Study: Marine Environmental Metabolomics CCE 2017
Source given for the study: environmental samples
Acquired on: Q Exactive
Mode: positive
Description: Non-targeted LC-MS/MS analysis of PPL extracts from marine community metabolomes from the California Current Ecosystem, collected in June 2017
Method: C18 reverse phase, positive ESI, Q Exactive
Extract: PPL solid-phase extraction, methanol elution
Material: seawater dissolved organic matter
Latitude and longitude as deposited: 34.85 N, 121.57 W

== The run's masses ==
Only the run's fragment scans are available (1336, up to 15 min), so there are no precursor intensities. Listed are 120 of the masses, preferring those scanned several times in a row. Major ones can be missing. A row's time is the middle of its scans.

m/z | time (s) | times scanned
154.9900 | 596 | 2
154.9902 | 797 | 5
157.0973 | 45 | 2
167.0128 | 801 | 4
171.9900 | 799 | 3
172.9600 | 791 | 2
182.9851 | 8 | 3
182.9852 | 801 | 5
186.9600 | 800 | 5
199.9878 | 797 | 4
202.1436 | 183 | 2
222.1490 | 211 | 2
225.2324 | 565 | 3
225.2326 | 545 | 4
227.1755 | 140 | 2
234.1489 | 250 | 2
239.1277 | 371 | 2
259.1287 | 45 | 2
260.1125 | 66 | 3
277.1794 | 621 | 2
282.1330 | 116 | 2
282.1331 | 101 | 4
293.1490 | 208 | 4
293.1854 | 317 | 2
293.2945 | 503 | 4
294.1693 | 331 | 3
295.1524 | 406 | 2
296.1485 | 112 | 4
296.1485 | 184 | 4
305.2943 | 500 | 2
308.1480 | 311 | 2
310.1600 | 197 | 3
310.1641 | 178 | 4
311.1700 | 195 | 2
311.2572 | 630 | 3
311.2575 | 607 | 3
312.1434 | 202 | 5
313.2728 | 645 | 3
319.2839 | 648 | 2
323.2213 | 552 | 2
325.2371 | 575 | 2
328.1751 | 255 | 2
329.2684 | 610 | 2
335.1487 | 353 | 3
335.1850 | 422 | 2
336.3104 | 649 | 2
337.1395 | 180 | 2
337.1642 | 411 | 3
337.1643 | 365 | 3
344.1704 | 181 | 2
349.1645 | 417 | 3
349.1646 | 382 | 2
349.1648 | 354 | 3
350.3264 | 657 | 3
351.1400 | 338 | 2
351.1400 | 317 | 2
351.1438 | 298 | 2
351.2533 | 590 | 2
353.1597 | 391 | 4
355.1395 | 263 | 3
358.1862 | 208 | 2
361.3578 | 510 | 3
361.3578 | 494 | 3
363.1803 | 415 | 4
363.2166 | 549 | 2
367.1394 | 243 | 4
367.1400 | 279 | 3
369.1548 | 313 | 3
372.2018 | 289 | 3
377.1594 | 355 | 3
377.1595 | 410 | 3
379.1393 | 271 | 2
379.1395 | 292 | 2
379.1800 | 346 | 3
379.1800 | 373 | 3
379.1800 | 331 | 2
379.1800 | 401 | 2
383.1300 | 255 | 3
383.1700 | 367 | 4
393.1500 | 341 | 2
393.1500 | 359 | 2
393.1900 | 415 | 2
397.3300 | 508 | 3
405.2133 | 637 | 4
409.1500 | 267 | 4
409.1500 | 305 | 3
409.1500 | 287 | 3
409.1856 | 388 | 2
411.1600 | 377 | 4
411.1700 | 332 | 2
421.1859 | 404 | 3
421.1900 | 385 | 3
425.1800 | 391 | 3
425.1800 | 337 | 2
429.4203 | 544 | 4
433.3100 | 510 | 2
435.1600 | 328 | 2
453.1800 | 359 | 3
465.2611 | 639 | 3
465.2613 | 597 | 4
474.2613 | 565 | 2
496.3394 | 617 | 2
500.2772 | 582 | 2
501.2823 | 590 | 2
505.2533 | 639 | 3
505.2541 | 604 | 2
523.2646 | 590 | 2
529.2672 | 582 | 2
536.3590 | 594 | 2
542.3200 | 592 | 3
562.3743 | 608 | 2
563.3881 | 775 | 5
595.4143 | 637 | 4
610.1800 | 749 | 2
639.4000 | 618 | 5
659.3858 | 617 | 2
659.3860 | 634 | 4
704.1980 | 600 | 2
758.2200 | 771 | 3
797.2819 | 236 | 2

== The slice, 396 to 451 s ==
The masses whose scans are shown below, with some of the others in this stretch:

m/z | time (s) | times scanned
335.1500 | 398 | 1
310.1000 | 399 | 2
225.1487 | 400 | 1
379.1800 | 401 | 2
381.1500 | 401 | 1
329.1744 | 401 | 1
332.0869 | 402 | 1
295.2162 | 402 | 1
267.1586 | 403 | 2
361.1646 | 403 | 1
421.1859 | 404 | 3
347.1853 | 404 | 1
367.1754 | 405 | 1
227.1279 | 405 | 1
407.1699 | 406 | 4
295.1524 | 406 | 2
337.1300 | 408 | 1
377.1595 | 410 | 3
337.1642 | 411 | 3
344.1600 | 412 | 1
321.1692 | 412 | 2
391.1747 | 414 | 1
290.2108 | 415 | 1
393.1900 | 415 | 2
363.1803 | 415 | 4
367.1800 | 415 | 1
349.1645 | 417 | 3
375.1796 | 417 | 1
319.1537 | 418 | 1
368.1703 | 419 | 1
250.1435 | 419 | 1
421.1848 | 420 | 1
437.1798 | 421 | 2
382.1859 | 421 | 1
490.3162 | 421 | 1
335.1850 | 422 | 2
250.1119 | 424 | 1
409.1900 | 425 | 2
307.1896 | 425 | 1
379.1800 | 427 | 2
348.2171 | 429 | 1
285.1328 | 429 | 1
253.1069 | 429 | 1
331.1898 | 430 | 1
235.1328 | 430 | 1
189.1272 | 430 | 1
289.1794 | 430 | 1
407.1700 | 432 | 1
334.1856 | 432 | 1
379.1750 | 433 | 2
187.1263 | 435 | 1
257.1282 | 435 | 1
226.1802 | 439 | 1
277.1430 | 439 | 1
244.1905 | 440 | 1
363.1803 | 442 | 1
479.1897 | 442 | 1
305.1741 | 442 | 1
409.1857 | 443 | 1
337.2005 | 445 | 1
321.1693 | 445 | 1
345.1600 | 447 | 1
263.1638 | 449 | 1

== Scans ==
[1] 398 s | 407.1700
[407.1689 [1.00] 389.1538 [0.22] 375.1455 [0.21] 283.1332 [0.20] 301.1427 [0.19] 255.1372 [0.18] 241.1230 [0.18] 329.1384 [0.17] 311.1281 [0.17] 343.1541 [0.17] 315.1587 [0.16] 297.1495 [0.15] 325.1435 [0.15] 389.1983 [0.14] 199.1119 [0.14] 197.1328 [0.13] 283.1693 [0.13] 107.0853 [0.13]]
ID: Ion C21H27O8+, likely [M+H]+ of C21H26O8; structure open. Estimated probability 0.84.
Fragment ions:
- m/z 407.1689 precursor
- m/z 343.1541 C20H23O5+
- m/z 329.1384 C19H21O5+
- m/z 325.1435 C20H21O4+
- m/z 315.1587 C19H23O4+
- m/z 311.1281 C19H19O4+
- m/z 301.1427 C18H21O4+
- m/z 297.1495 C19H21O3+
- m/z 283.1693 C19H23O2+
- m/z 283.1332 C18H19O3+
- m/z 255.1372 C17H19O2+
- m/z 241.1230 C16H17O2+
- m/z 199.1119 C14H15O+
- m/z 197.1328 C15H17+
- m/z 107.0853 C8H11+

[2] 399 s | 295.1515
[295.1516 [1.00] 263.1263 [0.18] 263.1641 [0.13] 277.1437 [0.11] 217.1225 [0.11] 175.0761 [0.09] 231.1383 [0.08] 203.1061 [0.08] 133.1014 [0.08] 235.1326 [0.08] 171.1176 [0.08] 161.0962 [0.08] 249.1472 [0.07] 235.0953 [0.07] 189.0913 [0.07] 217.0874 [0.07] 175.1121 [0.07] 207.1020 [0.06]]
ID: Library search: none. Formula: undetermined. Mass differences fit CH4O to 263.1263, CH2O2 to 249.1472. By mass alone: 133.1014 C10H13+.

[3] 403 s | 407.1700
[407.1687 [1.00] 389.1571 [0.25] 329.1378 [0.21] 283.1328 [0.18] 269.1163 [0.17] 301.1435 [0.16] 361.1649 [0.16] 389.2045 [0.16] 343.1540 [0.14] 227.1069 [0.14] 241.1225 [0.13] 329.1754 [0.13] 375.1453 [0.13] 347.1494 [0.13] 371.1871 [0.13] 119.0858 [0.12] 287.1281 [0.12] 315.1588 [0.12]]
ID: Ion C21H27O8+, likely [M+H]+ of C21H26O8; structure open. Estimated probability 0.83.
Fragment ions:
- m/z 407.1687 precursor
- m/z 375.1453 C20H23O7+
- m/z 361.1649 C20H25O6+
- m/z 347.1494 C19H23O6+
- m/z 343.1540 C20H23O5+
- m/z 329.1754 C20H25O4+
- m/z 329.1378 C19H21O5+
- m/z 315.1588 C19H23O4+
- m/z 301.1435 C18H21O4+
- m/z 287.1281 C17H19O4+
- m/z 283.1328 C18H19O3+
- m/z 241.1225 C16H17O2+
- m/z 227.1069 C15H15O2+
- m/z 119.0858 C9H11+

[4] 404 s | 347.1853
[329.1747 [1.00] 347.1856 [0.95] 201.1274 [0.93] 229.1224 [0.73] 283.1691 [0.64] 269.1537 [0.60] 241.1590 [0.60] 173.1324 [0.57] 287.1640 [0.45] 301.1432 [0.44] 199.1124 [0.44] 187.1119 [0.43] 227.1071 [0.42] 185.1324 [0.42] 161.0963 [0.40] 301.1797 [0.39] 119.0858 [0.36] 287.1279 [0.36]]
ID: The ion is C20H27O5+. Estimated probability 1.00.
Fragment ions:
- m/z 347.1856 precursor
- m/z 329.1747 C20H25O4+
- m/z 301.1797 C19H25O3+
- m/z 301.1432 C18H21O4+
- m/z 287.1640 C18H23O3+
- m/z 287.1279 C17H19O4+
- m/z 283.1691 C19H23O2+
- m/z 269.1537 C18H21O2+
- m/z 241.1590 C17H21O+
- m/z 229.1224 C15H17O2+
- m/z 227.1071 C15H15O2+
- m/z 201.1274 C14H17O+
- m/z 199.1124 C14H15O+
- m/z 187.1119 C13H15O+
- m/z 185.1324 C14H17+
- m/z 173.1324 C13H17+
- m/z 161.0963 C11H13O+
- m/z 119.0858 C9H11+

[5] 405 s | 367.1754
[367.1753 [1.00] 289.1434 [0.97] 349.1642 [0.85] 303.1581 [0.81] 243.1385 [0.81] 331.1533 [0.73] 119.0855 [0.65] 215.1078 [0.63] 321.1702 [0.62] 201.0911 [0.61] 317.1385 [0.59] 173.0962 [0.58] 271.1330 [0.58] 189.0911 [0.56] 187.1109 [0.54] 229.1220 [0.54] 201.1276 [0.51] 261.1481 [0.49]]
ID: Ion C19H27O7+, likely [M+H]+ of C19H26O7; structure open. Estimated probability 0.92.
Fragment ions:
- m/z 367.1753 precursor
- m/z 349.1642 C19H25O6+
- m/z 331.1533 C19H23O5+
- m/z 321.1702 C18H25O5+
- m/z 317.1385 C18H21O5+
- m/z 289.1434 C17H21O4+
- m/z 271.1330 C17H19O3+
- m/z 261.1481 C16H21O3+
- m/z 243.1385 C16H19O2+
- m/z 229.1220 C15H17O2+
- m/z 201.1276 C14H17O+
- m/z 201.0911 C13H13O2+
- m/z 189.0911 C12H13O2+
- m/z 187.1109 C13H15O+
- m/z 173.0962 C12H13O+
- m/z 119.0855 C9H11+

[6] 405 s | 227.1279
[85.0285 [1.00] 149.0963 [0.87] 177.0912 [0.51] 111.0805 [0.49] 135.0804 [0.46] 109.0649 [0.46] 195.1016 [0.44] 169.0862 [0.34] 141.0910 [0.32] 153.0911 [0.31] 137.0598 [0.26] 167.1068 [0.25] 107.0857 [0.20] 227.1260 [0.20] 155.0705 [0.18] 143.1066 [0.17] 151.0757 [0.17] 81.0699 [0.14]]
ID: Level 3: related to the [M+H]+ ion of Methyl jasmonate, CCC=CCC1C(=O)CCC1CC(=O)OC, with +O -CH2 (+1.9793 Da). (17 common, 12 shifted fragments) Likely C12H18O4, observed as [M+H]+. Treat the relationship as a lead only.
Fragment ions:
- m/z 227.1260 precursor
- m/z 195.1016 C11H15O3+
- m/z 177.0912 C11H13O2+
- m/z 169.0862 C9H13O3+
- m/z 167.1068 C10H15O2+
- m/z 153.0911 C9H13O2+
- m/z 151.0757 C9H11O2+
- m/z 149.0963 C10H13O+
- m/z 137.0598 C8H9O2+
- m/z 135.0804 C9H11O+
- m/z 111.0805 C7H11O+
- m/z 109.0649 C7H9O+
- m/z 107.0857 C8H11+
- m/z 85.0285 C4H5O2+
- m/z 81.0699 C6H9+

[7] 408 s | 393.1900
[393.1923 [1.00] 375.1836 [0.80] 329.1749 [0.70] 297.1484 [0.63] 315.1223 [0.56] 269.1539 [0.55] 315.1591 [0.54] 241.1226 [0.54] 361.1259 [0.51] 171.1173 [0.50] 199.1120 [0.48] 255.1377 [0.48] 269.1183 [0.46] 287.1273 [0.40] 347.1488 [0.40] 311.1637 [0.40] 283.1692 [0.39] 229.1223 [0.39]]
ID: Best ion formula, uncertain: C21H29O7+. Estimated probability 0.83.
Structure candidates for C21H28O7 [M+H]+, most likely first:
- COC1=C(C)C2CC(=O)OC3C(O)C4C(C)CC(O)C(=O)C4(C)C(C1=O)C23C (0.10)
- Nothospondin, COC1=C(C)C2CC(=O)OC3CC4C(C)C(O)C(O)C(=O)C4(C)C(C1=O)C32C (0.09)
- none of these (0.81)
Fragment ions:
- m/z 393.1923 precursor
- m/z 347.1488 C19H23O6+
- m/z 329.1749 C20H25O4+
- m/z 315.1591 C19H23O4+
- m/z 315.1223 C18H19O5+
- m/z 311.1637 C20H23O3+
- m/z 297.1484 C19H21O3+
- m/z 287.1273 C17H19O4+
- m/z 283.1692 C19H23O2+
- m/z 269.1539 C18H21O2+
- m/z 255.1377 C17H19O2+
- m/z 241.1226 C16H17O2+
- m/z 229.1223 C15H17O2+
- m/z 199.1120 C14H15O+
- m/z 171.1173 C13H15+

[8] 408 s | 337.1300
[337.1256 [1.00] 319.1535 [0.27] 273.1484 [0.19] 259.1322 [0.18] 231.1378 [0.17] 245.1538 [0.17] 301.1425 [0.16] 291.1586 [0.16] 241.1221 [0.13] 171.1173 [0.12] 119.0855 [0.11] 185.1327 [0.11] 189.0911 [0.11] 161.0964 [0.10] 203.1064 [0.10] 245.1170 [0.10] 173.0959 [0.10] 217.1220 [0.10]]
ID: Probably not a sample metabolite as such: calcium adduct ion, CaC14H26O5Na+. Estimated probability 0.69.

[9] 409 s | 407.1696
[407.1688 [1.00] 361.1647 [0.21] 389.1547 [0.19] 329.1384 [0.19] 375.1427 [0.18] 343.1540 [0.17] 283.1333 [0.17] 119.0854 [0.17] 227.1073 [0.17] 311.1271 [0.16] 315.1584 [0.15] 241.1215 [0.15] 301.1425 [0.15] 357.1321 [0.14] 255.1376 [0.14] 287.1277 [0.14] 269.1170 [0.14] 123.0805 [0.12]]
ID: Ion C21H27O8+, likely [M+H]+ of C21H26O8; structure open. Estimated probability 0.72.
Structure candidates for C21H26O8 [M+H]+, most likely first:
- Ailantinol A, COC(=O)C(C)C1CC(=O)OC2CC3C(C)=CC(=O)C(O)C3(C)C3C(=O)OCC213 (0.16)
- COC(=O)CC1C(C)C(=O)OC2CC3C(C)=CC(=O)C(O)C3(C)C3C(=O)OCC213 (0.08)
- COC1=C(C)C2CC(=O)OC3CC4C(C(=O)O)CC(O)C(=O)C4(C)C(C1=O)C32C (in silico) (0.03)
- none of these (0.73)
Fragment ions:
- m/z 407.1688 precursor
- m/z 375.1427 C20H23O7+
- m/z 361.1647 C20H25O6+
- m/z 343.1540 C20H23O5+
- m/z 329.1384 C19H21O5+
- m/z 315.1584 C19H23O4+
- m/z 311.1271 C19H19O4+
- m/z 287.1277 C17H19O4+
- m/z 283.1333 C18H19O3+
- m/z 269.1170 C17H17O3+
- m/z 255.1376 C17H19O2+
- m/z 241.1215 C16H17O2+
- m/z 227.1073 C15H15O2+
- m/z 123.0805 C8H11O+
- m/z 119.0854 C9H11+

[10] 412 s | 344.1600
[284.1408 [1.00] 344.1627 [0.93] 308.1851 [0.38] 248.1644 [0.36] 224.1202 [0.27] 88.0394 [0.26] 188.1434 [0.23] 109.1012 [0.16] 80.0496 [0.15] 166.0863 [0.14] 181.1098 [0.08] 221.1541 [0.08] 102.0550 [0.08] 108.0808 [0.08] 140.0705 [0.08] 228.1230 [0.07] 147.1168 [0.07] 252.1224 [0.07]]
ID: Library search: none. Formula: undetermined. By mass alone: 147.1168 C11H15+, 140.0705 C7H10NO2+, 109.1012 C8H13+, 108.0808 C7H10N+, 102.0550 C4H8NO2+, 88.0394 C3H6NO2+, 80.0496 C5H6N+.

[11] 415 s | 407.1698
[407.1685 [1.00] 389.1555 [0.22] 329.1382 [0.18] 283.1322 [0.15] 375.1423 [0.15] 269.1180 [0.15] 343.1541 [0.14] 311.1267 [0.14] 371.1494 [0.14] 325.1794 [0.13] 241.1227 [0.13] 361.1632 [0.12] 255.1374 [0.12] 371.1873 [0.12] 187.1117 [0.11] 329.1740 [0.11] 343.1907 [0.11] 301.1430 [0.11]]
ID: Ion C21H27O8+, likely [M+H]+ of C21H26O8; structure open. Estimated probability 0.77.
Fragment ions:
- m/z 407.1685 precursor
- m/z 371.1494 C21H23O6+
- m/z 343.1541 C20H23O5+
- m/z 329.1740 C20H25O4+
- m/z 329.1382 C19H21O5+
- m/z 301.1430 C18H21O4+
- m/z 283.1322 C18H19O3+
- m/z 269.1180 C17H17O3+
- m/z 255.1374 C17H19O2+
- m/z 241.1227 C16H17O2+
- m/z 187.1117 C13H15O+

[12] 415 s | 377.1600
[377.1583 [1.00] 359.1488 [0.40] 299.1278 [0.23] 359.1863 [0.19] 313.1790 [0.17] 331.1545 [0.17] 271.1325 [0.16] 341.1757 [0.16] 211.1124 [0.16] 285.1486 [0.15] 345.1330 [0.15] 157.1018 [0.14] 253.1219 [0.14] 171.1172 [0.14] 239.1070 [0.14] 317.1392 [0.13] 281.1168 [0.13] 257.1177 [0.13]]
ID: Ion C20H25O7+, likely [M+H]+ of C20H24O7; structure open. Estimated probability 0.76.
Fragment ions:
- m/z 377.1583 precursor
- m/z 359.1488 C20H23O6+
- m/z 345.1330 C19H21O6+
- m/z 331.1545 C19H23O5+
- m/z 317.1392 C18H21O5+
- m/z 299.1278 C18H19O4+
- m/z 285.1486 C18H21O3+
- m/z 281.1168 C18H17O3+
- m/z 271.1325 C17H19O3+
- m/z 257.1177 C16H17O3+
- m/z 253.1219 C17H17O2+
- m/z 239.1070 C16H15O2+
- m/z 211.1124 C15H15O+
- m/z 171.1172 C13H15+
- m/z 157.1018 C12H13+

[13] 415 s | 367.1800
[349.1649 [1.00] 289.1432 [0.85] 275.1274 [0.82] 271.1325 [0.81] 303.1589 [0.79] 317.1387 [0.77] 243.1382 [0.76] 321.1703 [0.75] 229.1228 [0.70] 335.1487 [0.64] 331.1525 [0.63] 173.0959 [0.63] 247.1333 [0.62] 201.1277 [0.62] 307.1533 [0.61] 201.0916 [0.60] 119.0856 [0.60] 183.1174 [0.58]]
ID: Probably not a sample metabolite as such: calcium adduct ion, CaC18H31O5+. Estimated probability 0.50.

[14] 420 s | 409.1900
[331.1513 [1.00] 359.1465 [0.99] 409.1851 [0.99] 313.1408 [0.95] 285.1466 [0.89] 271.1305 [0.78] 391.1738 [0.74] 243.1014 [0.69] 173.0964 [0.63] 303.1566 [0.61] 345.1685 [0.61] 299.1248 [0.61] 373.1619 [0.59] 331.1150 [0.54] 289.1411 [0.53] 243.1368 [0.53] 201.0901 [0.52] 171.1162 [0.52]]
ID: Probably not a sample metabolite as such: calcium adduct ion, CaC17H36NO5Cl+. Estimated probability 0.80.

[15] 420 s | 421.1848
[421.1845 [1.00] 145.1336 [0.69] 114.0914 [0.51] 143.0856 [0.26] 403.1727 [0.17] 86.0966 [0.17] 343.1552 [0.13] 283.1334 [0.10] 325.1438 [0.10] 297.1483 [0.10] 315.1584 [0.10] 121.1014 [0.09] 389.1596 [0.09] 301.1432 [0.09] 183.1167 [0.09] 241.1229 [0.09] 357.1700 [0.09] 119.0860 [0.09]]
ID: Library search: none. Candidate ion formulas, none certain: C21H26N4NaO4+ 0.12. Mass differences fit CH4O to 389.1596, CH2O2 + H2O to 357.1700, C6H12O6 to 241.1229. By mass alone: 145.1336 C7H17N2O+, 143.0856 C11H11+, 121.1014 C9H13+, 119.0860 C9H11+, 114.0914 C6H12NO+, 86.0966 C5H12N+. Often a marker: 86.0966 (leucine or isoleucine immonium); isomers are possible.

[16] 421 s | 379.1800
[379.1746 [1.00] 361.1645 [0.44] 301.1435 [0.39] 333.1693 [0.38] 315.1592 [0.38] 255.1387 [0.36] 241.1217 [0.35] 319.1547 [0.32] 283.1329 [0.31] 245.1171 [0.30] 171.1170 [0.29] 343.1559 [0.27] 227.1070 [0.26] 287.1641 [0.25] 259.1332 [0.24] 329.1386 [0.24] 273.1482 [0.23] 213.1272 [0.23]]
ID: Probably not a sample metabolite as such: calcium adduct ion, CaC16H34NO4Cl+. Estimated probability 0.53.

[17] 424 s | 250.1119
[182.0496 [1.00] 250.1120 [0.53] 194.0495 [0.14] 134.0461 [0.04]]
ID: Tentatively N-(3-methylbut-2-enyl)-2-methylsulfanyl-7H-purin-6-amine, CSc1nc(NCC=C(C)C)c2[nH]cnc2n1 (C11H15N5S, [M+H]+). Estimated probability 0.61.
Structure candidates for C11H15N5S [M+H]+, most likely first:
- N-(3-methylbut-2-enyl)-2-methylsulfanyl-7H-purin-6-amine, CSc1nc(NCC=C(C)C)c2[nH]cnc2n1 (0.61)
- none of these (0.39)
Fragment ions:
- m/z 250.1120 precursor
- m/z 194.0495 C7H8N5S+
- m/z 182.0496 C6H8N5S+
- m/z 134.0461 C5H4N5+

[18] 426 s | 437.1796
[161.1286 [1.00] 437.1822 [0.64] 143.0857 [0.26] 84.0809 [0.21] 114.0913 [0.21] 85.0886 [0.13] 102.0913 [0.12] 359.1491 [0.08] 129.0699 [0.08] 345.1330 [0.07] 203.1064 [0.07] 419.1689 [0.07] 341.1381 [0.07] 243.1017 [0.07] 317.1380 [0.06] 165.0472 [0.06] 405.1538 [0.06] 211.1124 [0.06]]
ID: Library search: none. Formula: undetermined. By mass alone: 161.1286 C7H17N2O2+, 143.0857 C11H11+, 129.0699 C10H9+, 114.0913 C6H12NO+, 102.0913 C5H12NO+, 84.0809 C5H10N+. Often a marker: 84.0809 (lysine or pipecolate immonium); isomers are possible.

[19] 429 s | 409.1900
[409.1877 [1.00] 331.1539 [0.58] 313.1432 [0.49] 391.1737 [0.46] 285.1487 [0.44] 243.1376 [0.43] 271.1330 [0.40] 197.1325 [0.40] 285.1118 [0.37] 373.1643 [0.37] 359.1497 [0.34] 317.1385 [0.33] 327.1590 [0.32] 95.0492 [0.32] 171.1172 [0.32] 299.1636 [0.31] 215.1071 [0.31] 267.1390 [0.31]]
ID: Probably not a sample metabolite as such: calcium adduct ion, CaC17H36NO5Cl+. Estimated probability 0.80.

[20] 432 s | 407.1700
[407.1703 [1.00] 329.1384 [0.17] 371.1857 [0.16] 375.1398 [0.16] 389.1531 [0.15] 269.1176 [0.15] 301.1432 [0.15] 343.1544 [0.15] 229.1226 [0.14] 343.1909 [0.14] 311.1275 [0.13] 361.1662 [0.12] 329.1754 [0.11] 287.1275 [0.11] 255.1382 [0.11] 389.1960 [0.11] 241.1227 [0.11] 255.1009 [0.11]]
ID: Ion C21H27O8+, likely [M+H]+ of C21H26O8; structure open. Estimated probability 0.84.
Fragment ions:
- m/z 407.1703 precursor
- m/z 343.1544 C20H23O5+
- m/z 329.1754 C20H25O4+
- m/z 329.1384 C19H21O5+
- m/z 311.1275 C19H19O4+
- m/z 301.1432 C18H21O4+
- m/z 287.1275 C17H19O4+
- m/z 269.1176 C17H17O3+
- m/z 255.1382 C17H19O2+
- m/z 255.1009 C16H15O3+
- m/z 241.1227 C16H17O2+
- m/z 229.1226 C15H17O2+

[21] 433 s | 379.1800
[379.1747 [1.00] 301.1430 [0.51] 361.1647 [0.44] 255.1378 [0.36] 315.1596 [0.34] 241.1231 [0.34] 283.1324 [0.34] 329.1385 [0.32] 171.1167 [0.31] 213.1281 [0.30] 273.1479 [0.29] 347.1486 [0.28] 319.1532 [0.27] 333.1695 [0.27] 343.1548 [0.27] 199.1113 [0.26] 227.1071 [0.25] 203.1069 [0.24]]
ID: Probably not a sample metabolite as such: calcium adduct ion, CaC16H34NO4Cl+. Estimated probability 0.55.

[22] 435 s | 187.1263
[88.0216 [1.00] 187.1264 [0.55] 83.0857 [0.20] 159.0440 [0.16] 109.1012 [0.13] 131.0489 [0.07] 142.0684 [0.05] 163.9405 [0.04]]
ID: Ion C9H19N2S+, likely [M+H]+ of C9H18N2S; structure open. Estimated probability 0.75.
Structure candidates for C9H18N2S [M+H]+, most likely first:
- 3-cyclohexyl-1,1-dimethylthiourea, CN(C)C(=S)NC1CCCCC1 (0.38)
- none of these (0.62)
Fragment ions:
- m/z 187.1264 precursor
- m/z 142.0684 C7H12NS+
- m/z 109.1012 C8H13+
- m/z 88.0216 C3H6NS+
- m/z 83.0857 C6H11+

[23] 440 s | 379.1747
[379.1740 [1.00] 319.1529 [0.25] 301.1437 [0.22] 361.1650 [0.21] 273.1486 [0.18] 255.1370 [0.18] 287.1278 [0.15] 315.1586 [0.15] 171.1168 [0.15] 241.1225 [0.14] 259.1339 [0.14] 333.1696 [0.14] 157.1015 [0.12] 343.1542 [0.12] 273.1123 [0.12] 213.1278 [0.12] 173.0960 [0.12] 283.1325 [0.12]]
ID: Ion C20H27O7+, likely [M+H]+ of C20H26O7; structure open. Estimated probability 0.88.
Fragment ions:
- m/z 379.1740 precursor
- m/z 361.1650 C20H25O6+
- m/z 343.1542 C20H23O5+
- m/z 333.1696 C19H25O5+
- m/z 315.1586 C19H23O4+
- m/z 301.1437 C18H21O4+
- m/z 287.1278 C17H19O4+
- m/z 283.1325 C18H19O3+
- m/z 273.1486 C17H21O3+
- m/z 273.1123 C16H17O4+
- m/z 259.1339 C16H19O3+
- m/z 241.1225 C16H17O2+
- m/z 213.1278 C15H17O+
- m/z 173.0960 C12H13O+
- m/z 171.1168 C13H15+
- m/z 157.1015 C12H13+

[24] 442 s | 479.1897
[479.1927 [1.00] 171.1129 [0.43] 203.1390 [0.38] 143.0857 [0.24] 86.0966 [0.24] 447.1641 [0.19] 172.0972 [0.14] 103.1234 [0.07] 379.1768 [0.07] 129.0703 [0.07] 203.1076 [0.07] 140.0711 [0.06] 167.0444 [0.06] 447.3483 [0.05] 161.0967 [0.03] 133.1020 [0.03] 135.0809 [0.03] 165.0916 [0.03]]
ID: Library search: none. Formula: undetermined. Mass differences fit CH4O to 447.1641. By mass alone: 172.0972 C8H14NO3+, 171.1129 C8H15N2O2+, 165.0916 C10H13O2+, 143.0857 C11H11+, 140.0711 C7H10NO2+, 135.0809 C9H11O+, 129.0703 C10H9+, 103.1234 C5H15N2+, 86.0966 C5H12N+. Often a marker: 86.0966 (leucine or isoleucine immonium); isomers are possible.

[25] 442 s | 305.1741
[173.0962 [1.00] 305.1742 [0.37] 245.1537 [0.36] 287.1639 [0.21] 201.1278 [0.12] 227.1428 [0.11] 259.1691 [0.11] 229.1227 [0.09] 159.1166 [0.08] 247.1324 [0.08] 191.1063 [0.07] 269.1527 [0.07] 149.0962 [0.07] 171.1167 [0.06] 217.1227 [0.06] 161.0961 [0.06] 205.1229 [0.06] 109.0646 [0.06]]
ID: The ion is C18H25O4+. Estimated probability 1.00.
Fragment ions:
- m/z 305.1742 precursor
- m/z 287.1639 C18H23O3+
- m/z 259.1691 C17H23O2+
- m/z 247.1324 C15H19O3+
- m/z 245.1537 C16H21O2+
- m/z 229.1227 C15H17O2+
- m/z 227.1428 C16H19O+
- m/z 217.1227 C14H17O2+
- m/z 205.1229 C13H17O2+
- m/z 201.1278 C14H17O+
- m/z 191.1063 C12H15O2+
- m/z 173.0962 C12H13O+
- m/z 171.1167 C13H15+
- m/z 161.0961 C11H13O+
- m/z 159.1166 C12H15+
- m/z 149.0962 C10H13O+
- m/z 109.0646 C7H9O+

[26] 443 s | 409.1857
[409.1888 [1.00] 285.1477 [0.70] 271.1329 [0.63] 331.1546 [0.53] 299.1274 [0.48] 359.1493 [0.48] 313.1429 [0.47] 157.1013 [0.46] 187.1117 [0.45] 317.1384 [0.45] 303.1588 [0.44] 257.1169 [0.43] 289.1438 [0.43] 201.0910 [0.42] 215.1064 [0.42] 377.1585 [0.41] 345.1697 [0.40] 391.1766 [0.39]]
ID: Ion C21H29O8+, likely [M+H]+ of C21H28O8; structure open. Estimated probability 0.93.
Fragment ions:
- m/z 409.1888 precursor
- m/z 391.1766 C21H27O7+
- m/z 377.1585 C20H25O7+
- m/z 359.1493 C20H23O6+
- m/z 345.1697 C20H25O5+
- m/z 331.1546 C19H23O5+
- m/z 317.1384 C18H21O5+
- m/z 313.1429 C19H21O4+
- m/z 303.1588 C18H23O4+
- m/z 299.1274 C18H19O4+
- m/z 289.1438 C17H21O4+
- m/z 285.1477 C18H21O3+
- m/z 271.1329 C17H19O3+
- m/z 257.1169 C16H17O3+
- m/z 215.1064 C14H15O2+
- m/z 201.0910 C13H13O2+
- m/z 187.1117 C13H15O+
- m/z 157.1013 C12H13+

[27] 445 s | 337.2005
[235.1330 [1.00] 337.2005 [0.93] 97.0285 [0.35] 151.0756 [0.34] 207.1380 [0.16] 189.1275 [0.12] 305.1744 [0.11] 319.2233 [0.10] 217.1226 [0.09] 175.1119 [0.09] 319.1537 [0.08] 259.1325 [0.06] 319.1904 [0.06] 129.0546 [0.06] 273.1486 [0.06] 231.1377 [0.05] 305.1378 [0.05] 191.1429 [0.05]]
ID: The ion is C19H29O5+. Estimated probability 1.00.
Fragment ions:
- m/z 337.2005 precursor
- m/z 319.1904 C19H27O4+
- m/z 305.1744 C18H25O4+
- m/z 273.1486 C17H21O3+
- m/z 259.1325 C16H19O3+
- m/z 235.1330 C14H19O3+
- m/z 231.1377 C15H19O2+
- m/z 217.1226 C14H17O2+
- m/z 207.1380 C13H19O2+
- m/z 191.1429 C13H19O+
- m/z 189.1275 C13H17O+
- m/z 175.1119 C12H15O+
- m/z 151.0756 C9H11O2+
- m/z 129.0546 C6H9O3+
- m/z 97.0285 C5H5O2+

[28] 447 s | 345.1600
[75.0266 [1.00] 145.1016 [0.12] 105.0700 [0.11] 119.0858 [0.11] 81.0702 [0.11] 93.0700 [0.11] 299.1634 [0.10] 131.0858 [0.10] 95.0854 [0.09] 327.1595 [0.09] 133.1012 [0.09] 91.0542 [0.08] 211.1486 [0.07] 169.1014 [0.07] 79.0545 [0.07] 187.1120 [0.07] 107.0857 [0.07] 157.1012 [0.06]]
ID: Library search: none. Formula: undetermined. By mass alone: 169.1014 C13H13+, 157.1012 C12H13+, 145.1016 C11H13+, 133.1012 C10H13+, 131.0858 C10H11+, 119.0858 C9H11+, 107.0857 C8H11+, 105.0700 C8H9+, 95.0854 C7H11+, 93.0700 C7H9+, 91.0542 C7H7+, 81.0702 C6H9+, 79.0545 C6H7+.

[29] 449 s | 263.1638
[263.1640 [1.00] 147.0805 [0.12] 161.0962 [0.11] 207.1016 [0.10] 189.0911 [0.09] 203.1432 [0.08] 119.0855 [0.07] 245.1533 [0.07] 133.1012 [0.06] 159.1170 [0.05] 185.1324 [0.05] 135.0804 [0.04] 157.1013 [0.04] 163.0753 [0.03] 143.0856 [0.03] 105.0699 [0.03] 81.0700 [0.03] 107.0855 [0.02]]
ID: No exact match. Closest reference: Terrecyclic Acid, C=C1C(=O)CC2C3CCC(C(=O)O)C12CC3(C)C ([M+H]+ 249.1485), shifted by +14.0157 (+CH2). (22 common, 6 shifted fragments) Formula C16H22O3, [M+H]+. The scaffold is a hypothesis.
Fragment ions:
- m/z 263.1640 precursor
- m/z 245.1533 C16H21O2+
- m/z 207.1016 C12H15O3+
- m/z 203.1432 C14H19O+
- m/z 189.0911 C12H13O2+
- m/z 185.1324 C14H17+
- m/z 161.0962 C11H13O+
- m/z 159.1170 C12H15+
- m/z 157.1013 C12H13+
- m/z 147.0805 C10H11O+
- m/z 143.0856 C11H11+
- m/z 133.1012 C10H13+
- m/z 119.0855 C9H11+
- m/z 107.0855 C8H11+
- m/z 105.0699 C8H9+

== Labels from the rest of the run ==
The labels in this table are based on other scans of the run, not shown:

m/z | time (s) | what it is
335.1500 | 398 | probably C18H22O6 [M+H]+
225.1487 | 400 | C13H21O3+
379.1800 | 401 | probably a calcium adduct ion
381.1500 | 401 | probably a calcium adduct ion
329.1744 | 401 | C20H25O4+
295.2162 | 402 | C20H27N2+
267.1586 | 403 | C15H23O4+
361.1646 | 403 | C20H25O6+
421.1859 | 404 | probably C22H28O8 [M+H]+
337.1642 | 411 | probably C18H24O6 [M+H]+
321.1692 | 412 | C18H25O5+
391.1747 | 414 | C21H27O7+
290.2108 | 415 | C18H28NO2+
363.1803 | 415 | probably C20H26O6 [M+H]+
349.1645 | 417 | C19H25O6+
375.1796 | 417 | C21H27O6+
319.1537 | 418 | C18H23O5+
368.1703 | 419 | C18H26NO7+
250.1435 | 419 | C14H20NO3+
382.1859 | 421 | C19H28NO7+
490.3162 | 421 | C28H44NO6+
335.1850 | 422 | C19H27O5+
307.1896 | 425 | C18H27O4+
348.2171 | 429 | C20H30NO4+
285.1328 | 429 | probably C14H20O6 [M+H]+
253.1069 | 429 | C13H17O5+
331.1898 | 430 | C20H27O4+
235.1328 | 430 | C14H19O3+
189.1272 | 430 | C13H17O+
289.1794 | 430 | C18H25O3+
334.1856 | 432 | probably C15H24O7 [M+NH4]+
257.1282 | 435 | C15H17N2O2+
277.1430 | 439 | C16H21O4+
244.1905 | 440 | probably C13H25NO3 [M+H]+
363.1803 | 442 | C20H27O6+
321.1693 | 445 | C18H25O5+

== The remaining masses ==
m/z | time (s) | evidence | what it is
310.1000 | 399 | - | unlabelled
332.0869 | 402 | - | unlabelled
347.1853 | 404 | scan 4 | C20H27O5+
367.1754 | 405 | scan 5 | probably C19H26O7 [M+H]+
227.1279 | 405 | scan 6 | probably C12H18O4 [M+H]+
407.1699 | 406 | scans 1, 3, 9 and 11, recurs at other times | probably C21H26O8 [M+H]+ (perhaps background, or a peak's tail)
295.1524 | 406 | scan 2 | unlabelled
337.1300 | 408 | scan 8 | probably a calcium adduct ion
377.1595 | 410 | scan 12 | probably C20H24O7 [M+H]+
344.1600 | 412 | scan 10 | unlabelled
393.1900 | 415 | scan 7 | tentatively C21H29O7+
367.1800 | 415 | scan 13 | probably a calcium adduct ion
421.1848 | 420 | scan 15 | unlabelled
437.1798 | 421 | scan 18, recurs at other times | unlabelled (perhaps background, or a peak's tail)
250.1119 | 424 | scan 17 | tentatively N-(3-methylbut-2-enyl)-2-methylsulfanyl-7H-purin-6-amine, C11H15N5S [M+H]+
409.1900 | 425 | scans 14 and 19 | probably a calcium adduct ion
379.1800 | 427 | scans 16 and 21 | probably a calcium adduct ion
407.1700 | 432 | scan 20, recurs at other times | probably C21H26O8 [M+H]+ (perhaps background, or a peak's tail)
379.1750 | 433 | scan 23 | probably C20H26O7 [M+H]+
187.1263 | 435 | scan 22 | probably C9H18N2S [M+H]+
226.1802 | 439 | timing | probably [M+H-H2O]+ of the molecule that gives 244.1905 (C13H25NO3)
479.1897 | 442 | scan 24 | unlabelled
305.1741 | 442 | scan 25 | C18H25O4+
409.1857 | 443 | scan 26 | probably C21H28O8 [M+H]+
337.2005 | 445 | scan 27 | C19H29O5+
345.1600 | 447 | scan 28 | unlabelled
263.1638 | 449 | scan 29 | probably C16H22O3 [M+H]+

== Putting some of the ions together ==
- At 440 s, 2 masses probably come from one molecule, C13H25NO3: 244.1905 [M+H]+ and 226.1802 [M+H-H2O]+.